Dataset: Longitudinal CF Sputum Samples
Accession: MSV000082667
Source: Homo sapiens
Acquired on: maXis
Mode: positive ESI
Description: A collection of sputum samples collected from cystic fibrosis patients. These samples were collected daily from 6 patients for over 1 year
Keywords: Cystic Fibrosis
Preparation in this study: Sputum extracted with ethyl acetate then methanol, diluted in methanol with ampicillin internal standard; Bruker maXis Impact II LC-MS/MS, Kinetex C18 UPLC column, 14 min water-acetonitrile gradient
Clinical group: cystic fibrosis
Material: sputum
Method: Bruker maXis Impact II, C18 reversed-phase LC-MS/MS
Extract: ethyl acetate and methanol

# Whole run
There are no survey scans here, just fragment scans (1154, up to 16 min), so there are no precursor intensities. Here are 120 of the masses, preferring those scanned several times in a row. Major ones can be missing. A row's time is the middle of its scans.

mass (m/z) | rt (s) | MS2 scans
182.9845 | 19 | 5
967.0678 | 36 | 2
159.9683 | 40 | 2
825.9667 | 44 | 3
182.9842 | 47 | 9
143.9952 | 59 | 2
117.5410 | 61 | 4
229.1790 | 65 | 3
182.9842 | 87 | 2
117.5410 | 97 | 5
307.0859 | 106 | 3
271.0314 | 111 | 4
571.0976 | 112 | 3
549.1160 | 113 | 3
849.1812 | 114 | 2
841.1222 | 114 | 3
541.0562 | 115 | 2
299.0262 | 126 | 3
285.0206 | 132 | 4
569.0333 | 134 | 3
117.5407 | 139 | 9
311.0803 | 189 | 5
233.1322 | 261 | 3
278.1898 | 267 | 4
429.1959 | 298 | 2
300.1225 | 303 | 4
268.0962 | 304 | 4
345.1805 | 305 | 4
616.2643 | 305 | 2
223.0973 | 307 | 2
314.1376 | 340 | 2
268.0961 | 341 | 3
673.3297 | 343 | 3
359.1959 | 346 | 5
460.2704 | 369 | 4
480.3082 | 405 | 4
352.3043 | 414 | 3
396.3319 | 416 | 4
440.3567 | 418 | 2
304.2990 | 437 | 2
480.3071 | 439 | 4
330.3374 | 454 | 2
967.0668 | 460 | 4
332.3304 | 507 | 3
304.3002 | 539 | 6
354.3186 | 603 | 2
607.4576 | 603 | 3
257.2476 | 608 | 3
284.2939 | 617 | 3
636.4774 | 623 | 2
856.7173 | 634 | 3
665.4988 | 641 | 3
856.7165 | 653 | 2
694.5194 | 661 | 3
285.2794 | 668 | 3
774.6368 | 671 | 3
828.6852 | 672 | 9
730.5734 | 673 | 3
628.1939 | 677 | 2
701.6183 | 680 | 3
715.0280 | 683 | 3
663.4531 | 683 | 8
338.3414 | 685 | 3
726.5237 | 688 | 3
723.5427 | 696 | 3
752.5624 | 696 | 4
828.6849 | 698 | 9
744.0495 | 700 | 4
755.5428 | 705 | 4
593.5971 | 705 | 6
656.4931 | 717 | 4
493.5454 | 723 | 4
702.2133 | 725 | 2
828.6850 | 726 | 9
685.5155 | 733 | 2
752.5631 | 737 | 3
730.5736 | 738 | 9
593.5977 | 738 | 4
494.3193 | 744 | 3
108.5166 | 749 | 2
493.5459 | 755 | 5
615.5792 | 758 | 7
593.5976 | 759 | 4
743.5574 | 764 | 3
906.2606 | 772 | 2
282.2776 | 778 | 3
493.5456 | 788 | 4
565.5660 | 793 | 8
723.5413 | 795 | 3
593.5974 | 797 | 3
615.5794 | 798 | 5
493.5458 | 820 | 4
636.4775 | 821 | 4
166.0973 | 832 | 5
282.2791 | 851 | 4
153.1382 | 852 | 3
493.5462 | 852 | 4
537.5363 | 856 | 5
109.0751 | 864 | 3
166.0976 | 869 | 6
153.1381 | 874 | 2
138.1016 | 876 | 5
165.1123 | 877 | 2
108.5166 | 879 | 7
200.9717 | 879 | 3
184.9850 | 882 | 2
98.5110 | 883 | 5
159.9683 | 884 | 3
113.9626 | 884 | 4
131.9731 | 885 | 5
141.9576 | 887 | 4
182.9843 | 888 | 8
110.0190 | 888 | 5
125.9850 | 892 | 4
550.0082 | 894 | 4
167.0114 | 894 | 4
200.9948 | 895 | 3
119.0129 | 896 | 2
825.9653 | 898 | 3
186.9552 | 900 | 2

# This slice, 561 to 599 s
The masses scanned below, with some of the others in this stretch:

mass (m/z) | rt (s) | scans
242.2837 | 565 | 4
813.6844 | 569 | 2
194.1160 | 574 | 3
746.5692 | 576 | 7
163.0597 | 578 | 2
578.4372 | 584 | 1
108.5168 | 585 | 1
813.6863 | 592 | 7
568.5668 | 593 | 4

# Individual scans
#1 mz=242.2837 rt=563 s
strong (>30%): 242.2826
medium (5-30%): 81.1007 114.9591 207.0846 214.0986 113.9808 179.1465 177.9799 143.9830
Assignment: Best ion formula, uncertain: C16H36N+.

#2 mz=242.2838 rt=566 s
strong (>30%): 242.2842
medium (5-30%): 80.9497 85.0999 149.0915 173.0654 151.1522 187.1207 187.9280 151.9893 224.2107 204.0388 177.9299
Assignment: Best ion formula, uncertain: C16H36N+.

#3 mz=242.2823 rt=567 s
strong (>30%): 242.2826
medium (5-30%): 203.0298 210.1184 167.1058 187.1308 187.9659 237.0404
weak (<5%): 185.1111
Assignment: Best ion formula, uncertain: C16H36N+. This scan alone may not settle the call.

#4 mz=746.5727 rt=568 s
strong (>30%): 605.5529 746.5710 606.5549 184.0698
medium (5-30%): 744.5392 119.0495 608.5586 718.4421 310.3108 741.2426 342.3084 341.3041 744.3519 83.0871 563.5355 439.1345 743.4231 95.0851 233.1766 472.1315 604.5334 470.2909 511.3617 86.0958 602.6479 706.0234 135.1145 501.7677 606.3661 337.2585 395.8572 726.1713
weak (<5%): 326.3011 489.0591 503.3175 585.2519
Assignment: Composition C41H81NO8P+; not identified further. Confidence 0.94.
Annotated peaks:
- 86.0958 C5H12N+
- 95.0851 C7H11+
- 119.0495 C8H7O+
- 310.3108 C20H40NO+
- 341.3041 C21H41O3+
- 563.5355 C37H71O3+
- 605.5529 C39H73O4+
- 606.5549 C35H77NO4P+
- 746.5710 C41H81NO8P+ precursor

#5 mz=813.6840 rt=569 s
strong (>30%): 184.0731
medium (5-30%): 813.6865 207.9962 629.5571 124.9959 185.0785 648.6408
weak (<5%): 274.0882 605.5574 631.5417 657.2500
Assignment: sphingomyelin; SM 42:2;O2; C47H93N2O6P; [M+H]+.
Annotated peaks:
- 184.0731 C5H15NO4P+
- 631.5417 C37H76O5P+
- 648.6408 C46H82N+
- 813.6865 C47H94N2O6P+ precursor

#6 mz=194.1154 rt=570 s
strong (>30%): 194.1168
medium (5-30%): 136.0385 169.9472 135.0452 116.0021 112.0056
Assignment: Best ion formula, uncertain: C11H16NO2+. This scan alone may not settle the call.

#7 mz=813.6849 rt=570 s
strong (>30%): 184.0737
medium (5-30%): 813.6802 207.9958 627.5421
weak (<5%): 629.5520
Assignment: Lipid: SM 42:2;O2 (C47H93N2O6P, [M+H]+).

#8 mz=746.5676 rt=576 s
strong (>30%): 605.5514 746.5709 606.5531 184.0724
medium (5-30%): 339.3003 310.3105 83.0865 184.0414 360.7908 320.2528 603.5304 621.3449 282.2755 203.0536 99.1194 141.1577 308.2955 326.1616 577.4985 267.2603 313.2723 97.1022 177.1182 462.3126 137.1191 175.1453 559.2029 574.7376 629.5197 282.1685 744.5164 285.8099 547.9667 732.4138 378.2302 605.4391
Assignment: Composition C41H81NO8P+; not identified further. Confidence 0.99.
Annotated peaks:
- 83.0865 C6H11+
- 97.1022 C7H13+
- 184.0724 C5H15NO4P+
- 282.1685 C15H24NO4+
- 308.2955 C20H38NO+
- 310.3105 C20H40NO+
- 313.2723 C19H37O3+
- 605.5514 C39H73O4+
- 746.5709 C41H81NO8P+ precursor

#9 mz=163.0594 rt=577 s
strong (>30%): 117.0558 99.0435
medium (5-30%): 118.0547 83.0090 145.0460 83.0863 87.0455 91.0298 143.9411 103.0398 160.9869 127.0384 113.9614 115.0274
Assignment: Composition C6H11O5+; not identified further. This scan alone may not settle the call. Confidence 0.97.
Annotated peaks:
- 99.0435 C5H7O2+
- 103.0398 C4H7O3+
- 117.0558 C5H9O3+
- 127.0384 C6H7O3+

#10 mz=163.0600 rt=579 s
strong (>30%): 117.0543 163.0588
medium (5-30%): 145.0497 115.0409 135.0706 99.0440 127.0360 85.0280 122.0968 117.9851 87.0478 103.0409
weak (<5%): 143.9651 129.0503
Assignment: Composition C6H11O5+; not identified further. Confidence 0.99.
Annotated peaks:
- 85.0280 C4H5O2+
- 99.0440 C5H7O2+
- 117.0543 C5H9O3+
- 145.0497 C6H9O4+
- 163.0588 C6H11O5+ precursor

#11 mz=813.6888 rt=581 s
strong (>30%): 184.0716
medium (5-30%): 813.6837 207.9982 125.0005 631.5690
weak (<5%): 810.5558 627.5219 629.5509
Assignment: Likely the lipid SM 42:2;O2 (C47H93N2O6P, [M+H]+). Confidence 0.87.
Annotated peaks:
- 125.0005 C2H6O4P+
- 184.0716 C5H15NO4P+
- 207.9982 C5H7NO6P+
- 627.5219 C36H72N2O4P+
- 813.6837 C47H94N2O6P+ precursor

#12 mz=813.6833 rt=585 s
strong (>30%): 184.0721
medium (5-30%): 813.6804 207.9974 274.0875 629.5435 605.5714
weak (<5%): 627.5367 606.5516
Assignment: [M+H]+ of SM 42:2;O2, C47H93N2O6P (rule-based lipid annotation). Only the total of carbons and double bonds is known.
Annotated peaks:
- 184.0721 C5H15NO4P+
- 606.5516 C35H77NO4P+
- 813.6804 C47H94N2O6P+ precursor

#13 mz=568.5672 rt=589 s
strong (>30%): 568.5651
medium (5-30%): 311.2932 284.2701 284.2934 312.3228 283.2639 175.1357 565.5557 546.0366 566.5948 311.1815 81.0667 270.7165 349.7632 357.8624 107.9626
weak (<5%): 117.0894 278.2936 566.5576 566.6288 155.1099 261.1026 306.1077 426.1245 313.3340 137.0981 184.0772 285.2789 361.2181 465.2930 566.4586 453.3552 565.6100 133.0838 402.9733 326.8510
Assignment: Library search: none. Ranked ion formulas (unconfirmed): C36H74NO3+, score 0.63. The first would be C36H73NO3 as [M+H]+. Under C36H74NO3+: assigned ions: 312.3228 C20H42NO+, 311.2932 C20H39O2+, 285.2789 C18H37O2+, 284.2934 C18H38NO+, 283.2639 C18H35O2+, 117.0894 C6H13O2+.

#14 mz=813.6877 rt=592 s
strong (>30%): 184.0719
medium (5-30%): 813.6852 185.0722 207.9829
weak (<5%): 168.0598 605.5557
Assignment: Likely the lipid SM 42:2;O2 (C47H93N2O6P, [M+H]+). This scan alone may not settle the call. Confidence 0.76.
Annotated peaks:
- 184.0719 C5H15NO4P+
- 813.6852 C47H94N2O6P+ precursor

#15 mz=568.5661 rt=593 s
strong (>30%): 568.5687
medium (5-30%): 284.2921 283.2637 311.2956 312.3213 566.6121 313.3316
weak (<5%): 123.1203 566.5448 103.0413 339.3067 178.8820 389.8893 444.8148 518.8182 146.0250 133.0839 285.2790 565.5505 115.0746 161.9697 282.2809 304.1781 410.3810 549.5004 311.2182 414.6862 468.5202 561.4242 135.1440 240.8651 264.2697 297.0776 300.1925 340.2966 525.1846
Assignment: Best ion formula, uncertain: C36H74NO3+.

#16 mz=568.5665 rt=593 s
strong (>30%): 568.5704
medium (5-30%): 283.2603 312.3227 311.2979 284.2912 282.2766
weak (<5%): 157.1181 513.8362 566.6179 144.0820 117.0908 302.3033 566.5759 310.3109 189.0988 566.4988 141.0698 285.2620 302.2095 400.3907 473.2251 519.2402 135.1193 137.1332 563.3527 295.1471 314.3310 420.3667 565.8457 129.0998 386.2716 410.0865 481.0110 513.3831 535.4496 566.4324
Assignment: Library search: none. No confident formula. Fragments with one fitting formula: 141.0698 C11H9+, 137.1332 C10H17+.

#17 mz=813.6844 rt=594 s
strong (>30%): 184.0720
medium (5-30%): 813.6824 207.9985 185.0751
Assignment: Lipid: SM 42:2;O2 (C47H93N2O6P, [M+H]+).
Annotated peaks:
- 184.0720 C5H15NO4P+
- 207.9985 C5H7NO6P+
- 813.6824 C47H94N2O6P+ precursor

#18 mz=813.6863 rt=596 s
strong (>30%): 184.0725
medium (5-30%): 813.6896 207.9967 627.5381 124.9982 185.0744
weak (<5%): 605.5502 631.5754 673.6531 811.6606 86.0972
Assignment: Lipid: SM 42:2;O2 (C47H93N2O6P, [M+H]+).
Annotated peaks:
- 86.0972 C5H12N+
- 184.0725 C5H15NO4P+
- 813.6896 C47H94N2O6P+ precursor

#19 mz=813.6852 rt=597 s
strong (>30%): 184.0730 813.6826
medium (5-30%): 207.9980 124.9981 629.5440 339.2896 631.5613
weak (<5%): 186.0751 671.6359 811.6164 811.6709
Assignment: Lipid: SM 42:2;O2 (C47H93N2O6P, [M+H]+).
Annotated peaks:
- 184.0730 C5H15NO4P+
- 813.6826 C47H94N2O6P+ precursor

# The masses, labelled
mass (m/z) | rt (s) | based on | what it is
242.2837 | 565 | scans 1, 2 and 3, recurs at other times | tentatively C16H36N+ (perhaps background, or a peak's tail)
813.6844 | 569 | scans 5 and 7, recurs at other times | SM 42:2;O2, C47H93N2O6P [M+H]+ (perhaps background, or a peak's tail)
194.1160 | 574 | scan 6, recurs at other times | tentatively C11H16NO2+ (perhaps background, or a peak's tail)
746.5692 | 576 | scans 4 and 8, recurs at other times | C41H81NO8P+ (perhaps background, or a peak's tail)
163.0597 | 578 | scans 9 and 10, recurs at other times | probably C6H11O5+ (perhaps background, or a peak's tail)
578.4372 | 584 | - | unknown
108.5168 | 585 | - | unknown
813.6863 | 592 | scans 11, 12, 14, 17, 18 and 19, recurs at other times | likely SM 42:2;O2, C47H93N2O6P [M+H]+ (perhaps background, or a peak's tail)
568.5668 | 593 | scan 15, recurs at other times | tentatively C36H74NO3+ (perhaps background, or a peak's tail)